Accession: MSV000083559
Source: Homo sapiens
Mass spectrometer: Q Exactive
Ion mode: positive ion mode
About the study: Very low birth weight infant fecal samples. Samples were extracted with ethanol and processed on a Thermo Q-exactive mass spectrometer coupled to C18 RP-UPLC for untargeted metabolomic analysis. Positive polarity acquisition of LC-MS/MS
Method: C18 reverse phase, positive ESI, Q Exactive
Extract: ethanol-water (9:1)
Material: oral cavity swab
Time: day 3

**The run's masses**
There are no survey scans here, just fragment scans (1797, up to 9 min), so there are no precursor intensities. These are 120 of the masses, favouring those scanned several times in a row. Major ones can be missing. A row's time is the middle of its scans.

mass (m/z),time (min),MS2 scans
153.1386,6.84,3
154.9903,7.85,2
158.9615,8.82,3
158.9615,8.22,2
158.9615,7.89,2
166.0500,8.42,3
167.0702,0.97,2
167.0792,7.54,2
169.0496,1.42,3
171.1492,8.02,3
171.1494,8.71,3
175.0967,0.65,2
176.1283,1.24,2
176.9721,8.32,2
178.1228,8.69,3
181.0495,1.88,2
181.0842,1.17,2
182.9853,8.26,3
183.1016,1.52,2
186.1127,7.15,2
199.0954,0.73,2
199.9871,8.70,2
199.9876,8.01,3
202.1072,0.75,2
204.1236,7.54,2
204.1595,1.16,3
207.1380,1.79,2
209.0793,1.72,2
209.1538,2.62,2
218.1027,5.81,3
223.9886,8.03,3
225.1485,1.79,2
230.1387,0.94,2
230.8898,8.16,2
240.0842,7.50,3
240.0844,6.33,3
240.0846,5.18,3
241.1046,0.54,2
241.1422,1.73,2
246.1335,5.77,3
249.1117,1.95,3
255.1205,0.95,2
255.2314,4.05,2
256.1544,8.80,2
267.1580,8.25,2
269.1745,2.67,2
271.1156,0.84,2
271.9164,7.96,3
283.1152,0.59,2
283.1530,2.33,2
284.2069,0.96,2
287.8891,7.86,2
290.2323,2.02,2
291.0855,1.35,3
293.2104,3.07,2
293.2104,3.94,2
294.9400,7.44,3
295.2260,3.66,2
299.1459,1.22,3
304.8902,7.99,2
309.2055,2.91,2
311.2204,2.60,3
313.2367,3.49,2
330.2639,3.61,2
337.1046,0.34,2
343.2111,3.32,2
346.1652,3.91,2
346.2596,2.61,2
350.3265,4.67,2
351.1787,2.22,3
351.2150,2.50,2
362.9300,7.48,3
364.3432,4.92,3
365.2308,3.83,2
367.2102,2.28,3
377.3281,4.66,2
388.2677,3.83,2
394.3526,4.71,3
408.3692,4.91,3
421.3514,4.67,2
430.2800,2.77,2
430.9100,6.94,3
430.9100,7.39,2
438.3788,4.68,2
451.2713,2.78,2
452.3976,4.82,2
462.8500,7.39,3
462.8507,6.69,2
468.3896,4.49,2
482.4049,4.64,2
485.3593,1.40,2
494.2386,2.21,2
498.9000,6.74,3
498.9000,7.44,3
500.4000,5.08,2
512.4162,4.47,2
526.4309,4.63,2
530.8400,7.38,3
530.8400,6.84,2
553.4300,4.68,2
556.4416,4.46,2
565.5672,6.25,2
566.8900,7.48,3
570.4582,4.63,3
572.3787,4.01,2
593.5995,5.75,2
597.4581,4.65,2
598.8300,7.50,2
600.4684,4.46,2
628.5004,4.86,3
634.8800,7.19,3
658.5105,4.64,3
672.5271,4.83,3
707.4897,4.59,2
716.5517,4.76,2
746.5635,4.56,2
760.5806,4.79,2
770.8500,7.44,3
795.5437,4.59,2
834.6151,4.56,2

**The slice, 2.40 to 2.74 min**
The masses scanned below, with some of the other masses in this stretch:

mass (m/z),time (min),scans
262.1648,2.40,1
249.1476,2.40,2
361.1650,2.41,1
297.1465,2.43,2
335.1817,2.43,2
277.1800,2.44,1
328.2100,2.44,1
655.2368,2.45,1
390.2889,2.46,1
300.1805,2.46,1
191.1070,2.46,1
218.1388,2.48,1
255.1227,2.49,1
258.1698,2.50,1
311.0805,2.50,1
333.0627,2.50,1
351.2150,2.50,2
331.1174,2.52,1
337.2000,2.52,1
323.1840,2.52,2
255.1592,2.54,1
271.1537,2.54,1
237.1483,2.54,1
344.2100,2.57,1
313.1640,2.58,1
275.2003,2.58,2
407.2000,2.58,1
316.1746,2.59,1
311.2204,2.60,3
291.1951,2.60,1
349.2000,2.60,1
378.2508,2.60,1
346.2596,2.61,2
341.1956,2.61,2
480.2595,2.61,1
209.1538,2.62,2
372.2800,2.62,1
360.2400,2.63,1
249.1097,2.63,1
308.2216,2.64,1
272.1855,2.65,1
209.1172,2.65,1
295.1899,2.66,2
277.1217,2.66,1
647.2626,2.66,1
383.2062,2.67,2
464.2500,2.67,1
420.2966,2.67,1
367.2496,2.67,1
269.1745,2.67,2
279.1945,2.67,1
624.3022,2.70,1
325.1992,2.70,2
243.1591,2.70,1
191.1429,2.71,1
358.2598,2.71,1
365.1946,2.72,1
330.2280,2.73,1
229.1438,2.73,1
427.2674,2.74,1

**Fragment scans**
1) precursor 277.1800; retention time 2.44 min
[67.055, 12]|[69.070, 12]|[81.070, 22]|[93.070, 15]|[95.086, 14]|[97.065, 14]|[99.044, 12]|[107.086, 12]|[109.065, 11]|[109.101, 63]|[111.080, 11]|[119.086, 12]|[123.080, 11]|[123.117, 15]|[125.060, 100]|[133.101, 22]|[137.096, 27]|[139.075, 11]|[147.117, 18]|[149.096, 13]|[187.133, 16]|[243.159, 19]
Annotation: The ion is C17H25O3+. Confidence 1.00.
Peak formulas, by exact mass:
187.133 C10H19O3+ loss of C7H6
149.096 C10H13O+
147.117 C11H15+
139.075 C8H11O2+
137.096 C9H13O+
133.101 C10H13+
125.060 C7H9O2+
123.117 C9H15+
123.080 C8H11O+
119.086 C9H11+
111.080 C7H11O+
109.101 C8H13+
109.065 C7H9O+
107.086 C8H11+
99.044 C5H7O2+
97.065 C6H9O+
95.086 C7H11+
93.070 C7H9+
81.070 C6H9+
69.070 C5H9+
67.055 C5H7+

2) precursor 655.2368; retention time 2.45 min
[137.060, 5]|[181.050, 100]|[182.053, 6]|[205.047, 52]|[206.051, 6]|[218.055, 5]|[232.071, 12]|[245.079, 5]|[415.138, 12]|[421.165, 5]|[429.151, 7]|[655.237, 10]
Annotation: Likely formula C32H40O13 ([M+Na]+, ion C32H40NaO13+). A better scan would help confirm this. Confidence 0.88.
Peak formulas, by exact mass:
655.237 C32H40NaO13+ (precursor)
429.151 C21H26NaO8+
421.165 C25H25O6+
245.079 C12H14NaO4+
232.071 C11H13NaO4+•
205.047 C9H10NaO4+
181.050 C9H9O4+
137.060 C8H9O2+

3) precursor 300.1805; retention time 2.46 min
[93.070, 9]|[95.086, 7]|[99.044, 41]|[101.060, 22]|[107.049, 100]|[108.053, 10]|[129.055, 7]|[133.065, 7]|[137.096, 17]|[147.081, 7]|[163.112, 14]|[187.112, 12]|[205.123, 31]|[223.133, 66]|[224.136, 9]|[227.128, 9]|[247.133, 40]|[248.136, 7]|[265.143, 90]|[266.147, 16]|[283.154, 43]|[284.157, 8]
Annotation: Likely formula C15H22O5 ([M+NH4]+, ion C15H26NO5+). Confidence 0.97.
Possible structures for C15H22O5 [M+NH4]+ (probability):
artemisinin, CC1CCC2C(C)C(=O)OC3OC4(C)CCC1C32OO4 (0.08)
Pleurospiroketal A, C=C1C2CCC(C)(O)C(O)C2OC12OC(C)(C)CC2=O (0.04)
4,4-bis(2-oxopropyl)nonane-2,5,8-trione, CC(=O)CCC(=O)C(CC(C)=O)(CC(C)=O)CC(C)=O (0.04)
C=C1C(=O)OC(CC(C)=O)C1CC(=O)C(C)CCCO (0.03)
something else (0.81)
Peak formulas, by exact mass:
283.154 C15H23O5+ loss of NH3
265.143 C15H21O4+ loss of H2O + NH3
247.133 C15H19O3+ loss of 2 H2O + NH3
227.128 C12H19O4+ loss of C3H7NO
223.133 C13H19O3+ loss of C2H7NO2
205.123 C13H17O2+
187.112 C13H15O+
163.112 C11H15O+
147.081 C10H11O+
137.096 C9H13O+
133.065 C9H9O+
129.055 C6H9O3+
107.049 C7H7O+
101.060 C5H9O2+
99.044 C5H7O2+
95.086 C7H11+
93.070 C7H9+

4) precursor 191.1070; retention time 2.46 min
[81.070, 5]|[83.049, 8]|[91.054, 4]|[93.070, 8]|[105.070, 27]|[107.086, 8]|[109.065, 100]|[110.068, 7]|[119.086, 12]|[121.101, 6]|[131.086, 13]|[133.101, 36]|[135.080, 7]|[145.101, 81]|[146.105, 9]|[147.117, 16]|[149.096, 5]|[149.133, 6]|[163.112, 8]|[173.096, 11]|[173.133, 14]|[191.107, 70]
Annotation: The ion is C12H15O2+. May be an in-source fragment. Confidence 1.00.
Peak formulas, by exact mass:
191.107 C12H15O2+ (precursor)
173.096 C12H13O+ loss of H2O
163.112 C11H15O+ loss of CO
149.096 C10H13O+ loss of C2H2O
147.117 C11H15+ loss of CO2
145.101 C11H13+ loss of CH2O2
135.080 C9H11O+ loss of C3H4O
133.101 C10H13+ loss of C2H2O2
131.086 C10H11+ loss of C2H4O2
121.101 C9H13+ loss of C3H2O2
119.086 C9H11+ loss of C3H4O2
109.065 C7H9O+ loss of C5H6O
107.086 C8H11+ loss of C4H4O2
105.070 C8H9+ loss of C4H6O2
93.070 C7H9+ loss of C5H6O2
91.054 C7H7+
83.049 C5H7O+
81.070 C6H9+

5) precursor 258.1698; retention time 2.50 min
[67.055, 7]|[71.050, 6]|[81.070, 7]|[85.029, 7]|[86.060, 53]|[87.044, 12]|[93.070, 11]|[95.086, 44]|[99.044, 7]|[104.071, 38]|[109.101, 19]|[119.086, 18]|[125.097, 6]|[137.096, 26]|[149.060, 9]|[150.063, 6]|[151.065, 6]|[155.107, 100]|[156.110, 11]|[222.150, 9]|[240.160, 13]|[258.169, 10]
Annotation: Likely formula C13H23NO4 ([M+H]+, ion C13H24NO4+). Confidence 0.87.
Peak formulas, by exact mass:
258.169 C13H24NO4+ (precursor)
240.160 C13H22NO3+ loss of H2O
222.150 C13H20NO2+ loss of 2 H2O
155.107 C9H15O2+
137.096 C9H13O+
125.097 C8H13O+
119.086 C9H11+
109.101 C8H13+
104.071 C4H10NO2+
99.044 C5H7O2+
95.086 C7H11+
93.070 C7H9+
87.044 C4H7O2+
86.060 C4H8NO+
85.029 C4H5O2+
81.070 C6H9+
71.050 C4H7O+
67.055 C5H7+

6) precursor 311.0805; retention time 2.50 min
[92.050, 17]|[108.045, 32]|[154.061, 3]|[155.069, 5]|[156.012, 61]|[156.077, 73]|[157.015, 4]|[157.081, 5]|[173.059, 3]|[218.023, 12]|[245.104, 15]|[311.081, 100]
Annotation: Neutral formula C12H14N4O4S ([M+H]+); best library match Sulfadimethoxine, SMILES COc1cc(NS(=O)(=O)c2ccc(N)cc2)nc(OC)n1. The spectrum does not separate it from Sulfadoxine (COc1ncnc(NS(=O)(=O)c2ccc(N)cc2)c1OC).
Peak formulas, by exact mass:
311.081 C12H15N4O4S+ (precursor)
245.104 C12H13N4O2+ loss of H2O2S
218.023 C6H8N3O4S+ loss of C6H7N
156.077 C6H10N3O2+
156.012 C6H6NO2S+
154.061 C6H8N3O2+
108.045 C6H6NO+
92.050 C6H6N+

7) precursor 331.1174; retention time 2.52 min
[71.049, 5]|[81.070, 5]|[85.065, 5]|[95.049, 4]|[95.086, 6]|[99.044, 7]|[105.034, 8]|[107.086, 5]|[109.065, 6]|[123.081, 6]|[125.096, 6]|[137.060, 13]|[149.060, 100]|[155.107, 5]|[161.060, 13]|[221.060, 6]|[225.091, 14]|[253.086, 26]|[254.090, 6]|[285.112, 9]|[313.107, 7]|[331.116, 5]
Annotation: Likely formula C18H18O6 ([M+H]+, ion C18H19O6+). Confidence 0.91.
Possible structures for C18H18O6 [M+H]+ (probability):
Ficusal, COc1cc(C2Oc3c(OC)cc(C=O)cc3C2CO)ccc1O (0.07)
3,4-bis(4-hydroxy-3-methoxyphenyl)oxolan-2-one, COc1cc(C2COC(=O)C2c2ccc(O)c(OC)c2)ccc1O (0.05)
something else (0.88)
Peak formulas, by exact mass:
331.116 C18H19O6+ (precursor)
313.107 C18H17O5+ loss of H2O
285.112 C17H17O4+ loss of CH2O2
253.086 C16H13O3+ loss of C2H6O3
225.091 C15H13O2+
221.060 C15H9O2+
161.060 C10H9O2+
149.060 C9H9O2+
137.060 C8H9O2+
125.096 C8H13O+
123.081 C8H11O+
109.065 C7H9O+
107.086 C8H11+
105.034 C7H5O+
99.044 C5H7O2+
95.086 C7H11+
95.049 C6H7O+
85.065 C5H9O+
81.070 C6H9+
71.049 C4H7O+

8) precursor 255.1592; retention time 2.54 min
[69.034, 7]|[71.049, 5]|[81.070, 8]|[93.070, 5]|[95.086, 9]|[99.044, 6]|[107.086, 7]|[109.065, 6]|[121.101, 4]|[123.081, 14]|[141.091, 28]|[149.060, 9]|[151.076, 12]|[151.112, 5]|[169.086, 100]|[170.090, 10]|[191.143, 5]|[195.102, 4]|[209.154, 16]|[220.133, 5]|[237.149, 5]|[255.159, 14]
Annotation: The ion is C14H23O4+. Confidence 1.00.
Peak formulas, by exact mass:
255.159 C14H23O4+ (precursor)
237.149 C14H21O3+ loss of H2O
209.154 C13H21O2+ loss of CH2O2
195.102 C11H15O3+ loss of C3H8O
191.143 C13H19O+ loss of CH2O2 + H2O
169.086 C9H13O3+ loss of C5H10O
151.112 C10H15O+
151.076 C9H11O2+
141.091 C8H13O2+
123.081 C8H11O+
121.101 C9H13+
109.065 C7H9O+
107.086 C8H11+
99.044 C5H7O2+
95.086 C7H11+
93.070 C7H9+
81.070 C6H9+
71.049 C4H7O+
69.034 C4H5O+

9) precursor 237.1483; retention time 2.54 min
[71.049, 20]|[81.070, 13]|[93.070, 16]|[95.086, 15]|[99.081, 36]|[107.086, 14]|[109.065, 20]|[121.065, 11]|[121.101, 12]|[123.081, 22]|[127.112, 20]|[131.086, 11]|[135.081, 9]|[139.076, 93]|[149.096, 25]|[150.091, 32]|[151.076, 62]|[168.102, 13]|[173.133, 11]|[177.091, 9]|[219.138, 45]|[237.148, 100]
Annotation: The ion is C14H21O3+. Confidence 1.00.
Peak formulas, by exact mass:
237.148 C14H21O3+ (precursor)
219.138 C14H19O2+ loss of H2O
177.091 C11H13O2+ loss of C3H8O
173.133 C13H17+ loss of CH2O2 + H2O
151.076 C9H11O2+ loss of C5H10O
149.096 C10H13O+ loss of C4H8O2
139.076 C8H11O2+ loss of C6H10O
135.081 C9H11O+
131.086 C10H11+
127.112 C8H15O+
123.081 C8H11O+
121.101 C9H13+
121.065 C8H9O+
109.065 C7H9O+
107.086 C8H11+
99.081 C6H11O+
95.086 C7H11+
93.070 C7H9+
81.070 C6H9+
71.049 C4H7O+

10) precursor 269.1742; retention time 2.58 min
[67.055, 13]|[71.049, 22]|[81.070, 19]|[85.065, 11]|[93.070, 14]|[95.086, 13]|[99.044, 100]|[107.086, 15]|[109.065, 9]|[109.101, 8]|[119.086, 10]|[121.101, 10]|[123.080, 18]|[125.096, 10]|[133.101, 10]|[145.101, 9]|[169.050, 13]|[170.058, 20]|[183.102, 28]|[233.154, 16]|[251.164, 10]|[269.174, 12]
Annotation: The ion is C15H25O4+. Confidence 0.98.
Peak formulas, by exact mass:
269.174 C15H25O4+ (precursor)
251.164 C15H23O3+ loss of H2O
233.154 C15H21O2+ loss of 2 H2O
183.102 C10H15O3+ loss of C5H10O
170.058 C8H10O4+•
169.050 C8H9O4+
145.101 C11H13+
133.101 C10H13+
125.096 C8H13O+
123.080 C8H11O+
121.101 C9H13+
119.086 C9H11+
109.101 C8H13+
109.065 C7H9O+
107.086 C8H11+
99.044 C5H7O2+
95.086 C7H11+
93.070 C7H9+
85.065 C5H9O+
81.070 C6H9+
71.049 C4H7O+
67.055 C5H7+

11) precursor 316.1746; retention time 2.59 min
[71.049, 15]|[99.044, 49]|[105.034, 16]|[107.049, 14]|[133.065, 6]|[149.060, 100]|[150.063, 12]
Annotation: Likely formula C15H22O6 ([M+NH4]+, ion C15H26NO6+). Confidence 0.98.
Possible structures for C15H22O6 [M+NH4]+ (probability):
2-[2-[2-(2-hydroxyethoxy)ethoxy]ethoxy]ethyl benzoate, O=C(OCCOCCOCCOCCO)c1ccccc1 (0.35)
something else (0.65)
Peak formulas, by exact mass:
149.060 C9H9O2+
133.065 C9H9O+
107.049 C7H7O+
105.034 C7H5O+
99.044 C5H7O2+
71.049 C4H7O+

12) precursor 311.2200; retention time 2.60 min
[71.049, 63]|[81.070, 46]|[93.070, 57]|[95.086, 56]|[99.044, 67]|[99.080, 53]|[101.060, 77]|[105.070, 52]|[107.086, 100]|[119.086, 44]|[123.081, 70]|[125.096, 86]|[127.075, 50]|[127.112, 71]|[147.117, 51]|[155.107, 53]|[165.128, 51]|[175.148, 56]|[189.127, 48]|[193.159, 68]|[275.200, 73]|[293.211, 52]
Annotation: The ion is C18H31O4+. Confidence 1.00.
Peak formulas, by exact mass:
293.211 C18H29O3+ loss of H2O
275.200 C18H27O2+ loss of 2 H2O
193.159 C13H21O+
175.148 C13H19+
165.128 C11H17O+
155.107 C9H15O2+
147.117 C11H15+
127.112 C8H15O+
127.075 C7H11O2+
125.096 C8H13O+
123.081 C8H11O+
119.086 C9H11+
107.086 C8H11+
105.070 C8H9+
101.060 C5H9O2+
99.080 C6H11O+
99.044 C5H7O2+
95.086 C7H11+
93.070 C7H9+
81.070 C6H9+
71.049 C4H7O+

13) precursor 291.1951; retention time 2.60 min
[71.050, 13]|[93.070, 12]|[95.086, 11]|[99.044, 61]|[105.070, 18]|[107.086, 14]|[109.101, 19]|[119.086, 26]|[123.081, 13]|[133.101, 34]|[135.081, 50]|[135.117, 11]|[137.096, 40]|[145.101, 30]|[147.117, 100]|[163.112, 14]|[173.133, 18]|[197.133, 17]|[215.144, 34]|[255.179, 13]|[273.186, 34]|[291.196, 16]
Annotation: The ion is C18H27O3+. Confidence 1.00.
Peak formulas, by exact mass:
291.196 C18H27O3+ (precursor)
273.186 C18H25O2+ loss of H2O
215.144 C15H19O+ loss of C3H8O2
197.133 C15H17+
173.133 C13H17+
163.112 C11H15O+
147.117 C11H15+
145.101 C11H13+
137.096 C9H13O+
135.117 C10H15+
135.081 C9H11O+
133.101 C10H13+
123.081 C8H11O+
119.086 C9H11+
109.101 C8H13+
107.086 C8H11+
105.070 C8H9+
99.044 C5H7O2+
95.086 C7H11+
93.070 C7H9+
71.050 C4H7O+

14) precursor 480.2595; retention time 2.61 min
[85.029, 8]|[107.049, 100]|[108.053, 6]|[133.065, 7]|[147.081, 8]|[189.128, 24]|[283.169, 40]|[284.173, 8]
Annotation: [M+NH4]+, C25H34O8, C(CCc1ccc(O)cc1)CC(CCc1ccc(O)cc1)OC1OC(CO)C(O)C(O)C1O, 2-[1,7-bis(4-hydroxyphenyl)heptan-3-yloxy]-6-(hydroxymethyl)oxane-3,4,5-triol [level 2] A positional isomer or stereoisomer could give the same spectrum.
Peak formulas, by exact mass:
283.169 C19H23O2+
189.128 C13H17O+
147.081 C10H11O+
133.065 C9H9O+
107.049 C7H7O+
85.029 C4H5O2+

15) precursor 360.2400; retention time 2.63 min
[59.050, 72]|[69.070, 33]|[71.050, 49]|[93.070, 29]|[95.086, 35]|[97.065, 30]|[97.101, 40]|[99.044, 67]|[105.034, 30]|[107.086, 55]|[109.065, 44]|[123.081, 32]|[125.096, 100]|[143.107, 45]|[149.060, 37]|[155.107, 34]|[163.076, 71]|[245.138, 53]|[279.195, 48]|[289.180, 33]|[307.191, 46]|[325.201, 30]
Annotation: Likely formula C18H30O6 ([M+NH4]+, ion C18H34NO6+). Confidence 0.96.
Peak formulas, by exact mass:
325.201 C18H29O5+ loss of H2O + NH3
307.191 C18H27O4+ loss of 2 H2O + NH3
289.180 C18H25O3+
279.195 C17H27O3+
245.138 C12H21O5+
163.076 C10H11O2+
155.107 C9H15O2+
149.060 C9H9O2+
143.107 C8H15O2+
125.096 C8H13O+
123.081 C8H11O+
109.065 C7H9O+
107.086 C8H11+
105.034 C7H5O+
99.044 C5H7O2+
97.101 C7H13+
97.065 C6H9O+
95.086 C7H11+
93.070 C7H9+
71.050 C4H7O+
69.070 C5H9+
59.050 C3H7O+

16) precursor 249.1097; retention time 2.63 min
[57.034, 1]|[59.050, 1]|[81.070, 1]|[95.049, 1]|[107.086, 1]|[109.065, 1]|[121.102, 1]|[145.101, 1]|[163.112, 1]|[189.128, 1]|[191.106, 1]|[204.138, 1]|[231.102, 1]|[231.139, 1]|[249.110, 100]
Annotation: Likely formula C12H18O4 ([M+Na]+, ion C12H18NaO4+). Confidence 0.90.
Peak formulas, by exact mass:
249.110 C12H18NaO4+ (precursor)
191.106 C12H15O2+
163.112 C11H15O+ loss of CH3NaO3
145.101 C11H13+
121.102 C9H13+
109.065 C7H9O+
107.086 C8H11+
95.049 C6H7O+
81.070 C6H9+
59.050 C3H7O+
57.034 C3H5O+

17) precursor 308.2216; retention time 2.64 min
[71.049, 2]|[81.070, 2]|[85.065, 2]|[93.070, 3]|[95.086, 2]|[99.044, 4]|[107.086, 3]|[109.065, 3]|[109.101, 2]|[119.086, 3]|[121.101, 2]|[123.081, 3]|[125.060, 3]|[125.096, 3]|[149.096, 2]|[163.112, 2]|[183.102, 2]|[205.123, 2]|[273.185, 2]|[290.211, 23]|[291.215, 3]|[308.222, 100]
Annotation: The ion is C18H30NO3+. Confidence 1.00.
Peak formulas, by exact mass:
308.222 C18H30NO3+ (precursor)
290.211 C18H28NO2+ loss of H2O
273.185 C18H25O2+ loss of H2O + NH3
205.123 C13H17O2+
183.102 C10H15O3+
163.112 C11H15O+
149.096 C10H13O+
125.096 C8H13O+
125.060 C7H9O2+
123.081 C8H11O+
121.101 C9H13+
119.086 C9H11+
109.101 C8H13+
109.065 C7H9O+
107.086 C8H11+
99.044 C5H7O2+
95.086 C7H11+
93.070 C7H9+
85.065 C5H9O+
81.070 C6H9+
71.049 C4H7O+

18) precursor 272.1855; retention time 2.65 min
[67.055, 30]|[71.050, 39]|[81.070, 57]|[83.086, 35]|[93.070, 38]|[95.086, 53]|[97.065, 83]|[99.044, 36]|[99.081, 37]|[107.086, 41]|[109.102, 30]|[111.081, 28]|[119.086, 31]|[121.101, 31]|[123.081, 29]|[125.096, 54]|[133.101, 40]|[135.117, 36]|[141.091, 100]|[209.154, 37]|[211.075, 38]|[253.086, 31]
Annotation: Likely formula C14H22O4 ([M+NH4]+, ion C14H26NO4+). Confidence 0.92.
Peak formulas, by exact mass:
209.154 C13H21O2+ loss of CH5NO2
141.091 C8H13O2+
135.117 C10H15+
133.101 C10H13+
125.096 C8H13O+
123.081 C8H11O+
121.101 C9H13+
119.086 C9H11+
111.081 C7H11O+
109.102 C8H13+
107.086 C8H11+
99.081 C6H11O+
99.044 C5H7O2+
97.065 C6H9O+
95.086 C7H11+
93.070 C7H9+
83.086 C6H11+
81.070 C6H9+
71.050 C4H7O+
67.055 C5H7+

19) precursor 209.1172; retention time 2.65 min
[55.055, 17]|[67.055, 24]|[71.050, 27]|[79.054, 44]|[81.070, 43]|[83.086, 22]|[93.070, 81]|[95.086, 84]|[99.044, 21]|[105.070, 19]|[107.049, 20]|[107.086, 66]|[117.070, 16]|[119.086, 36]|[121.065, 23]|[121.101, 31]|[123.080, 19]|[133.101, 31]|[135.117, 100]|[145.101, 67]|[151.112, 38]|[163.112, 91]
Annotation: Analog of Dihydroactinidiolide (CC1(C)CCCC2(C)OC(=O)C=C12); mass difference +27.9949, +CO. 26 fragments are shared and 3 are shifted. Formula C12H16O3, [M+H]+. The link is tentative.
Peak formulas, by exact mass:
163.112 C11H15O+ loss of CH2O2
145.101 C11H13+ loss of CH2O2 + H2O
135.117 C10H15+ loss of C2H2O3
123.080 C8H11O+ loss of C4H6O2
121.101 C9H13+ loss of C3H4O3
121.065 C8H9O+ loss of C4H8O2
119.086 C9H11+ loss of C3H6O3
117.070 C9H9+ loss of C3H8O3
107.086 C8H11+
107.049 C7H7O+
105.070 C8H9+
95.086 C7H11+
93.070 C7H9+
81.070 C6H9+
79.054 C6H7+
71.050 C4H7O+
67.055 C5H7+
55.055 C4H7+

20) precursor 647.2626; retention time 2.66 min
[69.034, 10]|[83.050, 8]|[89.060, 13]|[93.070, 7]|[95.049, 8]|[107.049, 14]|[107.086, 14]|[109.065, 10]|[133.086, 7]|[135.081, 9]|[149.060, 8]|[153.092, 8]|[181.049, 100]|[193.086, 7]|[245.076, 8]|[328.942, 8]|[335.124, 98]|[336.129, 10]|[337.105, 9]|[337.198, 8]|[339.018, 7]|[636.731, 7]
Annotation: The ion is C38H40NaO8+. This ion alone may not settle the call. Confidence 0.92.
Peak formulas, by exact mass:
337.105 C18H18NaO5+
335.124 C19H20NaO4+
193.086 C11H13O3+
181.049 C9H9O4+
153.092 C9H13O2+
149.060 C9H9O2+
135.081 C9H11O+
109.065 C7H9O+
107.086 C8H11+
107.049 C7H7O+
95.049 C6H7O+
93.070 C7H9+
83.050 C5H7O+
69.034 C4H5O+

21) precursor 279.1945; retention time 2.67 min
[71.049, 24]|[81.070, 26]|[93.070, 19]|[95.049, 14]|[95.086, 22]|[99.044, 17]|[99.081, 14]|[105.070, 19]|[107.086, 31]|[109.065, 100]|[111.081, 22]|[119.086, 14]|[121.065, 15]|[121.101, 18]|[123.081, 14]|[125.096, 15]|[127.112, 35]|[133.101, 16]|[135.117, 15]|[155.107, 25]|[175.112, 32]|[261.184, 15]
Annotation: The ion is C17H27O3+. Confidence 0.99.
Peak formulas, by exact mass:
261.184 C17H25O2+ loss of H2O
175.112 C12H15O+
155.107 C9H15O2+
135.117 C10H15+
133.101 C10H13+
127.112 C8H15O+
125.096 C8H13O+
123.081 C8H11O+
121.101 C9H13+
121.065 C8H9O+
119.086 C9H11+
111.081 C7H11O+
109.065 C7H9O+
107.086 C8H11+
105.070 C8H9+
99.081 C6H11O+
99.044 C5H7O2+
95.086 C7H11+
95.049 C6H7O+
93.070 C7H9+
81.070 C6H9+
71.049 C4H7O+

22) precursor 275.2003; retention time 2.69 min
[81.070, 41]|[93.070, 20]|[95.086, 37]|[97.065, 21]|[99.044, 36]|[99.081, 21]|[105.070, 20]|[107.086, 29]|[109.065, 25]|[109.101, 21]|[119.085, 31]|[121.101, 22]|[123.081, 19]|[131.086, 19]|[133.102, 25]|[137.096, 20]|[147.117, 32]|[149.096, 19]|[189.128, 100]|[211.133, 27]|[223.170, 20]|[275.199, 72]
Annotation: The ion is C18H27O2+. Confidence 1.00.
Peak formulas, by exact mass:
275.199 C18H27O2+ (precursor)
223.170 C14H23O2+ loss of C4H4
189.128 C13H17O+ loss of C5H10O
149.096 C10H13O+
147.117 C11H15+
137.096 C9H13O+
133.102 C10H13+
131.086 C10H11+
123.081 C8H11O+
121.101 C9H13+
119.085 C9H11+
109.101 C8H13+
109.065 C7H9O+
107.086 C8H11+
105.070 C8H9+
99.081 C6H11O+
99.044 C5H7O2+
97.065 C6H9O+
95.086 C7H11+
93.070 C7H9+
81.070 C6H9+

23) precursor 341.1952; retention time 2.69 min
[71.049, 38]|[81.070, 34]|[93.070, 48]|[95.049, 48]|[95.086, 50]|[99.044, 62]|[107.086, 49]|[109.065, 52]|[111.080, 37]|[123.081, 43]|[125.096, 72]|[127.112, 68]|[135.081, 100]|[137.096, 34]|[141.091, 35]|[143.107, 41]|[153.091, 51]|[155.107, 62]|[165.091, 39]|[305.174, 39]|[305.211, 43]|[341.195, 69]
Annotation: The ion is C18H29O6+. Confidence 0.98.
Peak formulas, by exact mass:
341.195 C18H29O6+ (precursor)
305.174 C18H25O4+ loss of 2 H2O
165.091 C10H13O2+
155.107 C9H15O2+
153.091 C9H13O2+
143.107 C8H15O2+
141.091 C8H13O2+
137.096 C9H13O+
135.081 C9H11O+
127.112 C8H15O+
125.096 C8H13O+
123.081 C8H11O+
111.080 C7H11O+
109.065 C7H9O+
107.086 C8H11+
99.044 C5H7O2+
95.086 C7H11+
95.049 C6H7O+
93.070 C7H9+
81.070 C6H9+
71.049 C4H7O+

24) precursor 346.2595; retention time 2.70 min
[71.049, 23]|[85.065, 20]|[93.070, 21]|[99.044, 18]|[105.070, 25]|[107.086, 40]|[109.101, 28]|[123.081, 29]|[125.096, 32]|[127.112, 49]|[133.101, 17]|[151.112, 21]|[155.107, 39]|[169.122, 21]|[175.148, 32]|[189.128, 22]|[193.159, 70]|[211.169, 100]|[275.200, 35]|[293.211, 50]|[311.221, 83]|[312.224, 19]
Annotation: Likely formula C18H32O5 ([M+NH4]+, ion C18H36NO5+). Confidence 0.92.
Peak formulas, by exact mass:
311.221 C18H31O4+ loss of H2O + NH3
293.211 C18H29O3+ loss of 2 H2O + NH3
275.200 C18H27O2+
211.169 C13H23O2+
189.128 C13H17O+
175.148 C13H19+
169.122 C10H17O2+
155.107 C9H15O2+
151.112 C10H15O+
133.101 C10H13+
127.112 C8H15O+
125.096 C8H13O+
123.081 C8H11O+
109.101 C8H13+
107.086 C8H11+
105.070 C8H9+
99.044 C5H7O2+
93.070 C7H9+
85.065 C5H9O+
71.049 C4H7O+

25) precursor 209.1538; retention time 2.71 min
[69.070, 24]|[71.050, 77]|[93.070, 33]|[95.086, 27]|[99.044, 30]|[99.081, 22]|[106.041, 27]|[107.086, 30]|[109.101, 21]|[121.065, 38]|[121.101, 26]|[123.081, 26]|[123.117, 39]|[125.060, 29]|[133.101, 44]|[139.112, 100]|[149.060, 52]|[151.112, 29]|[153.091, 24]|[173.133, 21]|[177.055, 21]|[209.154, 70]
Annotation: Likely formula C13H20O2 ([M+H]+, ion C13H21O2+). Confidence 0.91.
Peak formulas, by exact mass:
209.154 C13H21O2+ (precursor)
173.133 C13H17+ loss of 2 H2O
153.091 C9H13O2+ loss of C4H8
151.112 C10H15O+ loss of C3H6O
139.112 C9H15O+ loss of C4H6O
133.101 C10H13+ loss of C3H8O2
125.060 C7H9O2+ loss of C6H12
123.117 C9H15+ loss of C4H6O2
123.081 C8H11O+ loss of C5H10O
121.101 C9H13+ loss of C4H8O2
121.065 C8H9O+ loss of C5H12O
109.101 C8H13+
107.086 C8H11+
106.041 C7H6O+•
99.081 C6H11O+
99.044 C5H7O2+
95.086 C7H11+
93.070 C7H9+
71.050 C4H7O+
69.070 C5H9+

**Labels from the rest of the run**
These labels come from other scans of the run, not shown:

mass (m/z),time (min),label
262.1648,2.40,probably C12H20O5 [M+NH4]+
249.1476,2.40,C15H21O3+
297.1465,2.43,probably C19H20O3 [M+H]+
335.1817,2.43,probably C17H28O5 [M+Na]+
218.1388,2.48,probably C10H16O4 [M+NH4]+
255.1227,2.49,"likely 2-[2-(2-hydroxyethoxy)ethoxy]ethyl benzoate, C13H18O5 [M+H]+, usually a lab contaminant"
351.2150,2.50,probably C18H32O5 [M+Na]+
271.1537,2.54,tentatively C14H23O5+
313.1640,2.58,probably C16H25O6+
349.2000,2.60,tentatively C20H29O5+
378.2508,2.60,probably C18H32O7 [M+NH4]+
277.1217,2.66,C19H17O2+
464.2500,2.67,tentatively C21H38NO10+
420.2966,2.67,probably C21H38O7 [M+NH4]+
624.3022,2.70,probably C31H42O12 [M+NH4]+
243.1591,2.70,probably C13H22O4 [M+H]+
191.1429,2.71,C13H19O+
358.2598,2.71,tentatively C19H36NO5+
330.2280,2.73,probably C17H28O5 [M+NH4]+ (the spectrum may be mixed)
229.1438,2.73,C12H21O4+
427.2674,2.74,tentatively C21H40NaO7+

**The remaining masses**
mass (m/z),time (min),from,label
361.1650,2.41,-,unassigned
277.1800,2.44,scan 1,C17H25O3+
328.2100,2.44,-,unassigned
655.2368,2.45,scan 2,probably C32H40O13 [M+Na]+
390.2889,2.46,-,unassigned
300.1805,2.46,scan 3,probably C15H22O5 [M+NH4]+
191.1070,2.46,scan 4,C12H15O2+
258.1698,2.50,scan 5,probably C13H23NO4 [M+H]+
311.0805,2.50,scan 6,"putatively Sulfadimethoxine or an isomer, C12H14N4O4S [M+H]+, often an added standard"
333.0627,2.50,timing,"probably [M+Na]+ of the molecule that gives 311.0805 (putatively Sulfadimethoxine or an isomer), often an added standard"
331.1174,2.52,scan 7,probably C18H18O6 [M+H]+
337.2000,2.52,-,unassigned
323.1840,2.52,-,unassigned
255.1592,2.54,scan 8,C14H23O4+
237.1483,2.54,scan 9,C14H21O3+
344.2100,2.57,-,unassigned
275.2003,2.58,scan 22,C18H27O2+
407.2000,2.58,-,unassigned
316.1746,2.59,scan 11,probably C15H22O6 [M+NH4]+
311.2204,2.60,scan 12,C18H31O4+
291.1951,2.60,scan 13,C18H27O3+
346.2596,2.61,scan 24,probably C18H32O5 [M+NH4]+
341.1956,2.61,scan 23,C18H29O6+
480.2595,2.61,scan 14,"putatively 2-[1,7-bis(4-hydroxyphenyl)heptan-3-yloxy]-6-(hydroxymethyl)oxane-3,4,5-triol or an isomer, C25H34O8 [M+NH4]+"
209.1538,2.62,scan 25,probably C13H20O2 [M+H]+
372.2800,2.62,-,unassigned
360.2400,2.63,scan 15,probably C18H30O6 [M+NH4]+
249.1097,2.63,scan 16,probably C12H18O4 [M+Na]+
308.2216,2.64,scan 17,C18H30NO3+
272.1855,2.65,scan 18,probably C14H22O4 [M+NH4]+
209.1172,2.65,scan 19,probably C12H16O3 [M+H]+
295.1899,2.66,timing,probably [M+H-H2O]+ of the molecule that gives 330.2280 (C17H28O5)
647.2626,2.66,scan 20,probably C38H40NaO8+
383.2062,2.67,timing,probably [M+Na]+ of the molecule that gives 378.2508 (C18H32O7)
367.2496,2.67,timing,probably [M+H-2H2O]+ of the molecule that gives 420.2966 (C21H38O7)
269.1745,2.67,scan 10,C15H25O4+
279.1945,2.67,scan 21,C17H27O3+
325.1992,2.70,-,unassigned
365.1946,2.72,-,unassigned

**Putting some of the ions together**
- At 2.50 min, 2 masses probably come from one molecule, putatively Sulfadimethoxine or an isomer (C12H14N4O4S), often an added standard: 311.0805 [M+H]+ and 333.0627 [M+Na]+.
- At 2.60 min, 2 masses probably come from one molecule, C18H32O7: 378.2508 [M+NH4]+ and 383.2062 [M+Na]+.
- At 2.67 min, 2 masses probably come from one molecule, C21H38O7: 420.2966 [M+NH4]+ and 367.2496 [M+H-2H2O]+.
- At 2.73 min, 2 masses probably come from one molecule, C17H28O5: 330.2280 [M+NH4]+ and 295.1899 [M+H-H2O]+.